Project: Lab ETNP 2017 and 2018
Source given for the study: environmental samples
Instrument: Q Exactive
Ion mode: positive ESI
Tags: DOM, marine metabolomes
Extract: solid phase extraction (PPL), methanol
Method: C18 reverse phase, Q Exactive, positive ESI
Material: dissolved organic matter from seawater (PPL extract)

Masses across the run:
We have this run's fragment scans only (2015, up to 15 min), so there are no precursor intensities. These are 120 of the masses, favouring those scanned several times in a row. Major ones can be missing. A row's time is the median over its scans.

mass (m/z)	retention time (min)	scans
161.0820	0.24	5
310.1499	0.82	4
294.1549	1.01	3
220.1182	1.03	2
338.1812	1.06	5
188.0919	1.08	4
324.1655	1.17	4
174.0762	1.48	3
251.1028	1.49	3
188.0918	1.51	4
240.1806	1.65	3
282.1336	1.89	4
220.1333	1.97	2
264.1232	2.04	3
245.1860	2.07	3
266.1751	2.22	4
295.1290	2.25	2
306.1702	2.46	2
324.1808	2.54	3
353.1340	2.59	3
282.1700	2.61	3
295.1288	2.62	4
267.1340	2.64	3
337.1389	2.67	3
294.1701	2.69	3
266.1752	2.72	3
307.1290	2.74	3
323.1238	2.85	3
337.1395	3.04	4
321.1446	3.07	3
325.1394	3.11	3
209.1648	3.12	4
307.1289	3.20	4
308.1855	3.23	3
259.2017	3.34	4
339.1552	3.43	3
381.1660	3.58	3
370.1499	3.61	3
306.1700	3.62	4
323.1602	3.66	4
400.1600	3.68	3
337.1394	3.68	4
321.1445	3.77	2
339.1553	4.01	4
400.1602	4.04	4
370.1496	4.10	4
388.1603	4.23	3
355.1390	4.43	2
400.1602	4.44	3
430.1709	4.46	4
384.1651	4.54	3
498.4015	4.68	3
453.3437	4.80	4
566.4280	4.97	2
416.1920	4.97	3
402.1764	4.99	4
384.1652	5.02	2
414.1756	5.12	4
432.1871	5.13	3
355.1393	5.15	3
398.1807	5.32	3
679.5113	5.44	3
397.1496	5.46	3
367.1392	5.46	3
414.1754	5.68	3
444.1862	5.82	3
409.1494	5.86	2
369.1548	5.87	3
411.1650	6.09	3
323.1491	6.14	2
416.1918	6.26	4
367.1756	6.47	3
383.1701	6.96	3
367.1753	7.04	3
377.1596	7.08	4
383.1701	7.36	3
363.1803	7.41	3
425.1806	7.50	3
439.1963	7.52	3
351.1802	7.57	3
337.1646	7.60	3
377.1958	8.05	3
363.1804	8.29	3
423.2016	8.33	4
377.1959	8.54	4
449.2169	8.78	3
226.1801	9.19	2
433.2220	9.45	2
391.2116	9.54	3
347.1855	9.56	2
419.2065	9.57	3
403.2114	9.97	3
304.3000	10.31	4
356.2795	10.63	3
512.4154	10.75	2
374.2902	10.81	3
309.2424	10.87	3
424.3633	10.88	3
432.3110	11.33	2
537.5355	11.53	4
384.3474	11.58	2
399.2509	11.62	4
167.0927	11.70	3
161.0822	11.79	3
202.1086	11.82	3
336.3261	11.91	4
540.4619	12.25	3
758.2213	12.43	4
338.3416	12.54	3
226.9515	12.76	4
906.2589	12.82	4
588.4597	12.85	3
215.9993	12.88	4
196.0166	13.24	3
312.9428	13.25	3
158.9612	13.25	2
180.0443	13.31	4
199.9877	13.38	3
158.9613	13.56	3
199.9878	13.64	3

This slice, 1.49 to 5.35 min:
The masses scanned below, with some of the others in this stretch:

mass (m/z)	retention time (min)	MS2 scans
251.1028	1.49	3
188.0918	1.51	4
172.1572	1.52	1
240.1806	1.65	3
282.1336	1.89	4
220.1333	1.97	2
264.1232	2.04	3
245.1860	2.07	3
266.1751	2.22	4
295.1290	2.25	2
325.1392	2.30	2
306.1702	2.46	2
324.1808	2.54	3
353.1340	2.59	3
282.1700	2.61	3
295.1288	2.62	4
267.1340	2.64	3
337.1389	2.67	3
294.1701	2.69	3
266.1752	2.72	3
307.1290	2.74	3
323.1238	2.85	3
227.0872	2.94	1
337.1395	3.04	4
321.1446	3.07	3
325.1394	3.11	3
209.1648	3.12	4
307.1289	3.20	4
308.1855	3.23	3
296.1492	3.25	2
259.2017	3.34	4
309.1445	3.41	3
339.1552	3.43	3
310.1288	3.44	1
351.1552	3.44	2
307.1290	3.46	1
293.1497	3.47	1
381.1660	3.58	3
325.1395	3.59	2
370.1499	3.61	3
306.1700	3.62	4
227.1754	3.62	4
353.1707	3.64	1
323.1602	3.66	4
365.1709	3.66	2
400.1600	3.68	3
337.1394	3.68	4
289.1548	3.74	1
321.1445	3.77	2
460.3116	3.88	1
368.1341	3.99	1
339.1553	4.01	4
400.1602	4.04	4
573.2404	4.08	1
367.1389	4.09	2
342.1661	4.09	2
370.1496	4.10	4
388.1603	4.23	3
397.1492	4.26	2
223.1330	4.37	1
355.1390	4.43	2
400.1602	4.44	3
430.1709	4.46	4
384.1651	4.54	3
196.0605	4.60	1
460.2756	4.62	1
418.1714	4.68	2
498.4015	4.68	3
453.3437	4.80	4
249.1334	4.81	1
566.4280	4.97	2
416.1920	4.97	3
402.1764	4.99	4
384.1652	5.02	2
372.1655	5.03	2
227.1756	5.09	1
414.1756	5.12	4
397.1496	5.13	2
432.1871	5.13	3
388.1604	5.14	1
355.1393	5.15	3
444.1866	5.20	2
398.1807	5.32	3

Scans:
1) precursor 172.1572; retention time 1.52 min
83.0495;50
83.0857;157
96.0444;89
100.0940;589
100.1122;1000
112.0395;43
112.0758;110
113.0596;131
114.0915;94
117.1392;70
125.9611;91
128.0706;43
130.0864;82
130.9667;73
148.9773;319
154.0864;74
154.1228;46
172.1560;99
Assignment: Fragments with one fitting formula: 117.1392 C6H17N2+, 114.0915 C6H12NO+, 100.1122 C6H14N+.

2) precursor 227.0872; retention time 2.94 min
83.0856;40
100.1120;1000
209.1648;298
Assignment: Tentative formulas, best first: C6H15N2O7+ 0.27.

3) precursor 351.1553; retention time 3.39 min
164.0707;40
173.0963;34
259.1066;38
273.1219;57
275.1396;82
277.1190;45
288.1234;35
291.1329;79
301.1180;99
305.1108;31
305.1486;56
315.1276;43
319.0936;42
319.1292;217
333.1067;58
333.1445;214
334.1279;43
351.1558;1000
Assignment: The ion is C17H23N2O6+.
Peaks:
  164.0707 C9H10NO2+
  173.0963 C12H13O+
  275.1396 C15H19N2O3+
  277.1190 C14H17N2O4+
  288.1234 C16H18NO4+
  301.1180 C16H17N2O4+
  305.1486 C16H21N2O4+
  319.1292 C16H19N2O5+
  333.1445 C17H21N2O5+
  334.1279 C17H20NO6+
  351.1558 C17H23N2O6+ (precursor)

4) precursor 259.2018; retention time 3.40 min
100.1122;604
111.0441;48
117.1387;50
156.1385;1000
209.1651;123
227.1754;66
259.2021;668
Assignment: The ion is C13H27N2O3+.
Peaks:
  100.1122 C6H14N+
  111.0441 C6H7O2+
  117.1387 C6H17N2+
  156.1385 C9H18NO+
  209.1651 C12H21N2O+
  227.1754 C12H23N2O2+
  259.2021 C13H27N2O3+ (precursor)
Ranked candidates for C13H26N2O3 [M+H]+:
  2-[3-(hexanoylamino)propyl-dimethylazaniumyl]acetate, CCCCCC(=O)NCCC[N+](C)(C)CC(=O)[O-] (0.12)
  none of these (0.88)

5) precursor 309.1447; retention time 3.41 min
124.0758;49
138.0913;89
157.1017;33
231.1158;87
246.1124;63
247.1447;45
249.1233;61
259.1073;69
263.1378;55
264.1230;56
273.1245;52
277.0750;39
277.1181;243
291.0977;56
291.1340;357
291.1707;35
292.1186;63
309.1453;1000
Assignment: Tentative composition C15H21N2O5+.
Peaks:
  124.0758 C7H10NO+
  138.0913 C8H12NO+
  157.1017 C12H13+
  246.1124 C14H16NO3+
  247.1447 C14H19N2O2+
  249.1233 C13H17N2O3+
  259.1073 C14H15N2O3+
  264.1230 C14H18NO4+
  273.1245 C15H17N2O3+
  277.1181 C14H17N2O4+
  291.1340 C15H19N2O4+
  292.1186 C15H18NO5+
  309.1453 C15H21N2O5+ (precursor)

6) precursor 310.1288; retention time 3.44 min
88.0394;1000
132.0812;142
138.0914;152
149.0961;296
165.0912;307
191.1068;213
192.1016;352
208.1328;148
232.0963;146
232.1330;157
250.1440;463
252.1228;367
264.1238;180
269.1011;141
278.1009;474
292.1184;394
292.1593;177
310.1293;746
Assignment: C15H20NO6+; most likely C15H19NO6 as [M+H]+. No structure assigned.
Peaks:
  88.0394 C3H6NO2+
  132.0812 C9H10N+
  138.0914 C8H12NO+
  149.0961 C10H13O+
  165.0912 C10H13O2+
  191.1068 C12H15O2+
  192.1016 C11H14NO2+
  208.1328 C12H18NO2+
  232.0963 C13H14NO3+
  232.1330 C14H18NO2+
  252.1228 C13H18NO4+
  264.1238 C14H18NO4+
  269.1011 C13H17O6+
  292.1184 C15H18NO5+
  310.1293 C15H20NO6+ (precursor)

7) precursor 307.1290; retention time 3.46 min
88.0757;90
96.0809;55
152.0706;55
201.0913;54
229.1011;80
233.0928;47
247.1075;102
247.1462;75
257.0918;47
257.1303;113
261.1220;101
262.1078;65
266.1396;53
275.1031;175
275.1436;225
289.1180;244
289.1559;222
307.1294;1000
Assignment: The ion is C15H19N2O5+.
Peaks:
  88.0757 C4H10NO+
  96.0809 C6H10N+
  152.0706 C8H10NO2+
  201.0913 C13H13O2+
  233.0928 C12H13N2O3+
  247.1075 C13H15N2O3+
  257.0918 C14H13N2O3+
  262.1078 C14H16NO4+
  275.1031 C14H15N2O4+
  289.1180 C15H17N2O4+
  307.1294 C15H19N2O5+ (precursor)

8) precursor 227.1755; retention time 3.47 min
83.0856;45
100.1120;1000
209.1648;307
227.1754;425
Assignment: The ion is C12H23N2O2+.
Peaks:
  83.0856 C6H11+
  100.1120 C6H14N+
  209.1648 C12H21N2O+
  227.1754 C12H23N2O2+ (precursor)

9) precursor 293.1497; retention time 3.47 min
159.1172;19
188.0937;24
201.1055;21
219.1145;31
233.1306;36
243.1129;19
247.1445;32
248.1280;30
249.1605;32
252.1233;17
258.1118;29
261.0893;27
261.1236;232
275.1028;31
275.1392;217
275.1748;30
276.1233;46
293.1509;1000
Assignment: The ion is C15H21N2O4+.
Peaks:
  159.1172 C12H15+
  188.0937 C11H12N2O+•
  243.1129 C14H15N2O2+
  247.1445 C14H19N2O2+
  248.1280 C14H18NO3+
  249.1605 C14H21N2O2+
  252.1233 C13H18NO4+
  258.1118 C15H16NO3+
  261.1236 C14H17N2O3+
  275.1392 C15H19N2O3+
  276.1233 C15H18NO4+
  293.1509 C15H21N2O4+ (precursor)

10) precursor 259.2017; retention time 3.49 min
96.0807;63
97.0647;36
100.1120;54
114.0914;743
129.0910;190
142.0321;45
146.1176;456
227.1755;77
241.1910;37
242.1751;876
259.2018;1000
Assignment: C13H27N2O3+; most likely C13H26N2O3 as [M+H]+. No structure assigned. Likely class: Fatty Acyls.
Peaks:
  96.0807 C6H10N+
  97.0647 C6H9O+
  100.1120 C6H14N+
  114.0914 C6H12NO+
  129.0910 C7H13O2+
  146.1176 C7H16NO2+
  227.1755 C12H23N2O2+
  241.1910 C13H25N2O2+
  242.1751 C13H24NO3+
  259.2018 C13H27N2O3+ (precursor)
Ranked candidates for C13H26N2O3 [M+H]+:
  methyl 6-(6-aminohexanoylamino)hexanoate, COC(=O)CCCCCNC(=O)CCCCCN (in silico) (0.21)
  none of these (0.79)

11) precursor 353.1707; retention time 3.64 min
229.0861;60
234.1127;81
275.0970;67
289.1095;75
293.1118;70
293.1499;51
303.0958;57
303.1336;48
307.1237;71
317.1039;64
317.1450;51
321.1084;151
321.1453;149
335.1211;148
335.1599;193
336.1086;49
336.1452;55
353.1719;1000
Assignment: The ion is C17H25N2O6+. This ion alone may not settle the call.
Peaks:
  229.0861 C14H13O3+
  234.1127 C13H16NO3+
  293.1499 C15H21N2O4+
  303.1336 C16H19N2O4+
  321.1453 C16H21N2O5+
  335.1599 C17H23N2O5+
  336.1452 C17H22NO6+
  353.1719 C17H25N2O6+ (precursor)

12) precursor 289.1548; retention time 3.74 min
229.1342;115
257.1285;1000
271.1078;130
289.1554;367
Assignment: The ion is C16H21N2O3+.
Peaks:
  229.1342 C14H17N2O+
  257.1285 C15H17N2O2+
  289.1554 C16H21N2O3+ (precursor)

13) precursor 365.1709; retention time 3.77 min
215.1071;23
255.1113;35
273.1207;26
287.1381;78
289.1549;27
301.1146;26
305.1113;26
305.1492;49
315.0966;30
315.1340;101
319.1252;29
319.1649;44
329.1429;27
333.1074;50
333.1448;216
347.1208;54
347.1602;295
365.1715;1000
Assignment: The ion is C18H25N2O6+.
Peaks:
  215.1071 C14H15O2+
  289.1549 C16H21N2O3+
  305.1492 C16H21N2O4+
  315.1340 C17H19N2O4+
  319.1649 C17H23N2O4+
  333.1448 C17H21N2O5+
  347.1602 C18H23N2O5+
  365.1715 C18H25N2O6+ (precursor)

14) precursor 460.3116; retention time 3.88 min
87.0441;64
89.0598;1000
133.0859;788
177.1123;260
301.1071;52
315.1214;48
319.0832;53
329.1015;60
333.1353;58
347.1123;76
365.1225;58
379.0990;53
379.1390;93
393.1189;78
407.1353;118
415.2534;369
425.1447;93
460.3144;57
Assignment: C20H46NO10+; most likely C20H42O10 as [M+NH4]+. No structure assigned. Likely class: Organooxygen compounds.
Peaks:
  87.0441 C4H7O2+
  89.0598 C4H9O2+
  133.0859 C6H13O3+
  177.1123 C8H17O4+
  415.2534 C18H39O10+
  460.3144 C20H46NO10+ (precursor)

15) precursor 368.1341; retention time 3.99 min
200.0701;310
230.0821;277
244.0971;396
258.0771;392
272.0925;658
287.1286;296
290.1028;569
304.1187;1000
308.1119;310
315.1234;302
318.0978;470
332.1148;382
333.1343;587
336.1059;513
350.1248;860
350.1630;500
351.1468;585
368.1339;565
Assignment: Tentative composition C17H22NO8+.
Peaks:
  200.0701 C12H10NO2+
  230.0821 C13H12NO3+
  244.0971 C14H14NO3+
  258.0771 C14H12NO4+
  272.0925 C15H14NO4+
  290.1028 C15H16NO5+
  304.1187 C16H18NO5+
  308.1119 C15H18NO6+
  318.0978 C16H16NO6+
  350.1248 C17H20NO7+
  368.1339 C17H22NO8+ (precursor)

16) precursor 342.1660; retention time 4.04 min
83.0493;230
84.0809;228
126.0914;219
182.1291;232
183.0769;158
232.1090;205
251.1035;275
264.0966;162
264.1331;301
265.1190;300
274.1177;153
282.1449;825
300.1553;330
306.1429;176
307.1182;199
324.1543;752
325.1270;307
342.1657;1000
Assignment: C15H24N3O6+; most likely C15H23N3O6 as [M+H]+. No structure assigned.
Peaks:
  83.0493 C5H7O+
  84.0809 C5H10N+
  126.0914 C7H12NO+
  182.1291 C9H16N3O+
  183.0769 C8H11N2O3+
  232.1090 C12H14N3O2+
  251.1035 C12H15N2O4+
  265.1190 C13H17N2O4+
  274.1177 C14H16N3O3+
  282.1449 C13H20N3O4+
  300.1553 C13H22N3O5+
  342.1657 C15H24N3O6+ (precursor)

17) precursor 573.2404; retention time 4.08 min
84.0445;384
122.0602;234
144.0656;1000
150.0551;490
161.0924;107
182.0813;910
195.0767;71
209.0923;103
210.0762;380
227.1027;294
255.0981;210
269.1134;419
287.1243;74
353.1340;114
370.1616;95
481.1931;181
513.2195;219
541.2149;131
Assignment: The ion is C24H37N4O12+.
Peaks:
  84.0445 C4H6NO+
  122.0602 C7H8NO+
  144.0656 C6H10NO3+
  150.0551 C8H8NO2+
  161.0924 C6H13N2O3+
  182.0813 C9H12NO3+
  195.0767 C9H11N2O3+
  209.0923 C10H13N2O3+
  210.0762 C10H12NO4+
  227.1027 C10H15N2O4+
  255.0981 C11H15N2O5+
  269.1134 C12H17N2O5+
  287.1243 C12H19N2O6+
  353.1340 C16H21N2O7+
  370.1616 C16H24N3O7+
  481.1931 C21H29N4O9+
  513.2195 C22H33N4O10+
  541.2149 C23H33N4O11+

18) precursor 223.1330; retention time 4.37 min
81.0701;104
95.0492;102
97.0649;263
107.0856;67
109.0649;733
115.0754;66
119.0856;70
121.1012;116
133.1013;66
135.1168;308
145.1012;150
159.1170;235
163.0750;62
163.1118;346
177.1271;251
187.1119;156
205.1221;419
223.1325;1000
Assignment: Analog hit: Rupestonic acid | C=C(C(=O)O)C1CCC(C)C2CC(=O)C(C)=C2C1 | [M+H]+ | delta -26.0157 | -C2H2. Likely C13H18O3, observed as [M+H]+. Treat the relationship as a lead only.
Peaks:
  81.0701 C6H9+
  95.0492 C6H7O+
  97.0649 C6H9O+
  107.0856 C8H11+
  109.0649 C7H9O+
  119.0856 C9H11+
  121.1012 C9H13+
  133.1013 C10H13+
  135.1168 C10H15+
  145.1012 C11H13+
  159.1170 C12H15+
  163.0750 C10H11O2+
  163.1118 C11H15O+
  177.1271 C12H17O+
  187.1119 C13H15O+
  205.1221 C13H17O2+
  223.1325 C13H19O3+ (precursor)

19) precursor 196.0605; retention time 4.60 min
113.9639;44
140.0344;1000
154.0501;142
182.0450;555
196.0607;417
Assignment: The ion is C9H10NO4+.
Peaks:
  140.0344 C6H6NO3+
  154.0501 C7H8NO3+
  182.0450 C8H8NO4+
  196.0607 C9H10NO4+ (precursor)

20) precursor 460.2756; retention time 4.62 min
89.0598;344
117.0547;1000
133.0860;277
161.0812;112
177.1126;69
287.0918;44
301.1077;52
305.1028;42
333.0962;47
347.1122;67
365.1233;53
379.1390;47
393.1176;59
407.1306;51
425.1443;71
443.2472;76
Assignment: C19H42NO11+; most likely C19H38O11 as [M+NH4]+. No structure assigned.
Peaks:
  89.0598 C4H9O2+
  117.0547 C5H9O3+
  133.0860 C6H13O3+
  161.0812 C7H13O4+
  177.1126 C8H17O4+
Ranked candidates for C19H38O11 [M+NH4]+:
  COC(=O)COCCOCCOCCOCCOCCOCCOCCOCCO (0.23)
  O=C(O)CCOCCOCCOCCOCCOCCOCCOCCOCCO (0.07)
  none of these (0.70)

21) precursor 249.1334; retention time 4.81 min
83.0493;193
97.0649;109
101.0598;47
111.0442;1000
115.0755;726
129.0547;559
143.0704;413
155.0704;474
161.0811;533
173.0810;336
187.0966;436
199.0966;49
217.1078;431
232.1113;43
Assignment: C11H21O6+; most likely C11H20O6 as [M+H]+. No structure assigned.
Peaks:
  83.0493 C5H7O+
  97.0649 C6H9O+
  101.0598 C5H9O2+
  111.0442 C6H7O2+
  115.0755 C6H11O2+
  129.0547 C6H9O3+
  143.0704 C7H11O3+
  155.0704 C8H11O3+
  161.0811 C7H13O4+
  173.0810 C8H13O4+
  187.0966 C9H15O4+
  199.0966 C10H15O4+
  217.1078 C10H17O5+
Ranked candidates for C11H20O6 [M+H]+:
  6-O-[2-(2-hydroxyethoxy)ethyl] 1-O-methyl hexanedioate, COC(=O)CCCCC(=O)OCCOCCO (in silico) (0.13)
  O=C(O)CCCCCC(=O)OCCOCCO (in silico) (0.04)
  none of these (0.83)

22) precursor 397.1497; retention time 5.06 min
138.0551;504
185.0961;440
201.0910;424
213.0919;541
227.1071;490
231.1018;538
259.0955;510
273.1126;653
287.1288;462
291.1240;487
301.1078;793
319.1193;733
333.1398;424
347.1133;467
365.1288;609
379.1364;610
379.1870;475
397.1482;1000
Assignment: C19H25O9+; most likely C19H24O9 as [M+H]+. No structure assigned.
Peaks:
  185.0961 C13H13O+
  201.0910 C13H13O2+
  213.0919 C14H13O2+
  227.1071 C15H15O2+
  231.1018 C14H15O3+
  273.1126 C16H17O4+
  287.1288 C17H19O4+
  291.1240 C16H19O5+
  301.1078 C17H17O5+
  347.1133 C18H19O7+
  397.1482 C19H25O9+ (precursor)

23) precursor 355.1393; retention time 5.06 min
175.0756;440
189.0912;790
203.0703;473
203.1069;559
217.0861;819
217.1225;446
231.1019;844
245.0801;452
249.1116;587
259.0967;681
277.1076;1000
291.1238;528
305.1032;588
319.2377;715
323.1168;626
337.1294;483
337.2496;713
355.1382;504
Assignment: The ion is C17H23O8+.
Peaks:
  175.0756 C11H11O2+
  189.0912 C12H13O2+
  203.0703 C12H11O3+
  203.1069 C13H15O2+
  217.0861 C13H13O3+
  217.1225 C14H17O2+
  231.1019 C14H15O3+
  245.0801 C14H13O4+
  249.1116 C14H17O4+
  259.0967 C15H15O4+
  277.1076 C15H17O5+
  291.1238 C16H19O5+
  305.1032 C16H17O6+
  337.1294 C17H21O7+
  355.1382 C17H23O8+ (precursor)

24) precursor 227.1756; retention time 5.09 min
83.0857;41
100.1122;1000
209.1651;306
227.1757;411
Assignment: The ion is C12H23N2O2+.
Peaks:
  83.0857 C6H11+
  100.1122 C6H14N+
  209.1651 C12H21N2O+
  227.1757 C12H23N2O2+ (precursor)

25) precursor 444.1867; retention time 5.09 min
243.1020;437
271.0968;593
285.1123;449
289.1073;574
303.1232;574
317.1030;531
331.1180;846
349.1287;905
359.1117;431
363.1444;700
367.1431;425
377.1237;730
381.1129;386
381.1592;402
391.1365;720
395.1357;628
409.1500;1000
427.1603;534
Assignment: C20H30NO10+; most likely C20H26O10 as [M+NH4]+. No structure assigned.
Peaks:
  243.1020 C15H15O3+
  285.1123 C17H17O4+
  303.1232 C17H19O5+
  317.1030 C17H17O6+
  331.1180 C18H19O6+
  349.1287 C18H21O7+
  359.1117 C19H19O7+
  363.1444 C19H23O7+
  377.1237 C19H21O8+
  409.1500 C20H25O9+
  427.1603 C20H27O10+

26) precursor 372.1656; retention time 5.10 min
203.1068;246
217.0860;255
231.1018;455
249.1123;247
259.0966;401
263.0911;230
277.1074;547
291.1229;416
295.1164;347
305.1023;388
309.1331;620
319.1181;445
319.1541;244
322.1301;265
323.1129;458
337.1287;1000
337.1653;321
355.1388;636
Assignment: C17H26NO8+; most likely C17H22O8 as [M+NH4]+. No structure assigned.
Peaks:
  203.1068 C13H15O2+
  231.1018 C14H15O3+
  249.1123 C14H17O4+
  259.0966 C15H15O4+
  263.0911 C14H15O5+
  277.1074 C15H17O5+
  291.1229 C16H19O5+
  305.1023 C16H17O6+
  309.1331 C16H21O6+
  319.1181 C17H19O6+
  323.1129 C16H19O7+
  337.1287 C17H21O7+
  355.1388 C17H23O8+

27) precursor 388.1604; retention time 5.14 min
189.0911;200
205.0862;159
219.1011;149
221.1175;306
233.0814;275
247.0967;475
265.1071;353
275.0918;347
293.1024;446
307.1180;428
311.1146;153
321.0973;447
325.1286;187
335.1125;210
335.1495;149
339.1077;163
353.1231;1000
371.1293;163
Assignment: C17H26NO9+; most likely C17H22O9 as [M+NH4]+. No structure assigned. Likely class: Prenol lipids.
Peaks:
  189.0911 C12H13O2+
  205.0862 C12H13O3+
  219.1011 C13H15O3+
  221.1175 C13H17O3+
  247.0967 C14H15O4+
  265.1071 C14H17O5+
  275.0918 C15H15O5+
  293.1024 C15H17O6+
  307.1180 C16H19O6+
  321.0973 C16H17O7+
  325.1286 C16H21O7+
  335.1125 C17H19O7+
  339.1077 C16H19O8+
  353.1231 C17H21O8+

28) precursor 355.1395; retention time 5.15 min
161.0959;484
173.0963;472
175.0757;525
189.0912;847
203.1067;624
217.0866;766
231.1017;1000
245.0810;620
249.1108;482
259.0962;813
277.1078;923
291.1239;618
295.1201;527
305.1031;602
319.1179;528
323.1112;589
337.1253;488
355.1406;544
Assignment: The ion is C17H23O8+.
Peaks:
  161.0959 C11H13O+
  173.0963 C12H13O+
  175.0757 C11H11O2+
  189.0912 C12H13O2+
  203.1067 C13H15O2+
  217.0866 C13H13O3+
  231.1017 C14H15O3+
  245.0810 C14H13O4+
  259.0962 C15H15O4+
  277.1078 C15H17O5+
  291.1239 C16H19O5+
  305.1031 C16H17O6+
  319.1179 C17H19O6+
  355.1406 C17H23O8+ (precursor)

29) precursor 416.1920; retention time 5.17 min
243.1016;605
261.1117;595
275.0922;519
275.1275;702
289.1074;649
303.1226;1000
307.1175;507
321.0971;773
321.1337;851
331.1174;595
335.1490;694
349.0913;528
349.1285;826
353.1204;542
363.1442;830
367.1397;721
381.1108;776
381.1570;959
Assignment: C19H30NO9+; most likely C19H26O9 as [M+NH4]+. No structure assigned.
Peaks:
  275.1275 C16H19O4+
  289.1074 C16H17O5+
  303.1226 C17H19O5+
  307.1175 C16H19O6+
  321.0971 C16H17O7+
  321.1337 C17H21O6+
  331.1174 C18H19O6+
  335.1490 C18H23O6+
  349.1285 C18H21O7+
  363.1442 C19H23O7+
  367.1397 C18H23O8+

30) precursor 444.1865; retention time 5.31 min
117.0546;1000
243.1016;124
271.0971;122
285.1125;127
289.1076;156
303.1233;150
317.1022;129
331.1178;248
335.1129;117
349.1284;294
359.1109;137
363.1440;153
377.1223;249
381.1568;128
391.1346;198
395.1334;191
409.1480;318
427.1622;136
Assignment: C20H30NO10+; most likely C20H26O10 as [M+NH4]+. No structure assigned.
Peaks:
  117.0546 C5H9O3+
  243.1016 C15H15O3+
  285.1125 C17H17O4+
  303.1233 C17H19O5+
  317.1022 C17H17O6+
  331.1178 C18H19O6+
  335.1129 C17H19O7+
  349.1284 C18H21O7+
  363.1440 C19H23O7+
  377.1223 C19H21O8+
  395.1334 C19H23O9+
  409.1480 C20H25O9+

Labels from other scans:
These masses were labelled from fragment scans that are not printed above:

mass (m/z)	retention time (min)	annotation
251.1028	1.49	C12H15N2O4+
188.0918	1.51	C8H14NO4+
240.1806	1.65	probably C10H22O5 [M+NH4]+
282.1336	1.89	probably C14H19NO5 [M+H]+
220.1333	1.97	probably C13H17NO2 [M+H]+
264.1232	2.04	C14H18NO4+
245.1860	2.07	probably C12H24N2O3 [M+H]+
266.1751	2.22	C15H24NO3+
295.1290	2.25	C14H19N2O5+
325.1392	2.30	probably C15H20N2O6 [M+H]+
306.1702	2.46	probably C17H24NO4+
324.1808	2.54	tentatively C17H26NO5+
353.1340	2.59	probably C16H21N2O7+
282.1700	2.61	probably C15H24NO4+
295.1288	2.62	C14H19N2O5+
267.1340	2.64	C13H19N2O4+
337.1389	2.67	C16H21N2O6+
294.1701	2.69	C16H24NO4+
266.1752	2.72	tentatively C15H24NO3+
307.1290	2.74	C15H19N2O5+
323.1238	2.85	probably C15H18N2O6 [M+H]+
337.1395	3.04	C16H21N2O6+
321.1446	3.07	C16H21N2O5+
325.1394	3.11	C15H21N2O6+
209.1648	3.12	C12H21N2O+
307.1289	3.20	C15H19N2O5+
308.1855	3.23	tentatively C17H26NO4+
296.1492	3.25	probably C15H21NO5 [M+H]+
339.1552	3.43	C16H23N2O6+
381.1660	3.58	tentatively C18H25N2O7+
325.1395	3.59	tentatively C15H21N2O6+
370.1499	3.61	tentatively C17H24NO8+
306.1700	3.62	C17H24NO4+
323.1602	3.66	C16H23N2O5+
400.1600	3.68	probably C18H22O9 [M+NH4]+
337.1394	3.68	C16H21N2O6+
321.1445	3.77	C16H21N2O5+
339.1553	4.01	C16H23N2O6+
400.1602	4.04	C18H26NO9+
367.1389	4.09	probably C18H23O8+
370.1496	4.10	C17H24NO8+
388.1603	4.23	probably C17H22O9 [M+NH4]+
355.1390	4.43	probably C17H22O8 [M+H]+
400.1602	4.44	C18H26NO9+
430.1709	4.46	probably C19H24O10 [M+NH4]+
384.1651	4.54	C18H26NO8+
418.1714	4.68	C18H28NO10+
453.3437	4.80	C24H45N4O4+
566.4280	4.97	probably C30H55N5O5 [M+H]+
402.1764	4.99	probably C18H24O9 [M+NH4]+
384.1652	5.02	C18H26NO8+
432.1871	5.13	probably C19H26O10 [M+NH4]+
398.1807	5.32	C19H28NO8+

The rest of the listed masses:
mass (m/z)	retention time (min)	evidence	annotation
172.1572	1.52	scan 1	unassigned
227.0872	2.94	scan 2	unassigned
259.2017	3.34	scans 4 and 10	probably C13H26N2O3 [M+H]+
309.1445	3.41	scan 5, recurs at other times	tentatively C15H21N2O5+ (perhaps background, or a peak's tail)
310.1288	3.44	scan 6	probably C15H19NO6 [M+H]+
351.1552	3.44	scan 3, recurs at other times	C17H23N2O6+ (perhaps background, or a peak's tail)
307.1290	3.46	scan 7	C15H19N2O5+
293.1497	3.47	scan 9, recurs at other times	C15H21N2O4+ (perhaps background, or a peak's tail)
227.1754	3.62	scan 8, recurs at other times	C12H23N2O2+ (perhaps background, or a peak's tail)
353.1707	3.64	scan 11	probably C17H25N2O6+
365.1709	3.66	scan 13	C18H25N2O6+
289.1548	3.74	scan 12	C16H21N2O3+
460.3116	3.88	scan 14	probably C20H42O10 [M+NH4]+, in a PEG-type series, so probably a contaminant
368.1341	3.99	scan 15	tentatively C17H22NO8+
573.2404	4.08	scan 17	C24H37N4O12+
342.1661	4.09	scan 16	probably C15H23N3O6 [M+H]+
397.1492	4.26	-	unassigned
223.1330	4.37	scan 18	probably C13H18O3 [M+H]+
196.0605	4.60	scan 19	C9H10NO4+
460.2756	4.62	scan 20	probably C19H38O11 [M+NH4]+, in a PEG-type series, so probably a contaminant
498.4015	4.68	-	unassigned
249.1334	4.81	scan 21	probably C11H20O6 [M+H]+
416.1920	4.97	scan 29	probably C19H26O9 [M+NH4]+
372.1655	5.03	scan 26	probably C17H22O8 [M+NH4]+
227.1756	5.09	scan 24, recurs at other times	C12H23N2O2+ (perhaps background, or a peak's tail)
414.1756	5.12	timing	probably [M+NH4]+ of the molecule that gives 397.1496 (C19H24O9)
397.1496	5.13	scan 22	probably C19H24O9 [M+H]+
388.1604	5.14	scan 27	probably C17H22O9 [M+NH4]+
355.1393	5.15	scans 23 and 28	C17H23O8+
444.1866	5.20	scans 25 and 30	probably C20H26O10 [M+NH4]+

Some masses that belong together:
- At 5.13 min, 2 masses probably come from one molecule, C19H24O9: 397.1496 [M+H]+ and 414.1756 [M+NH4]+.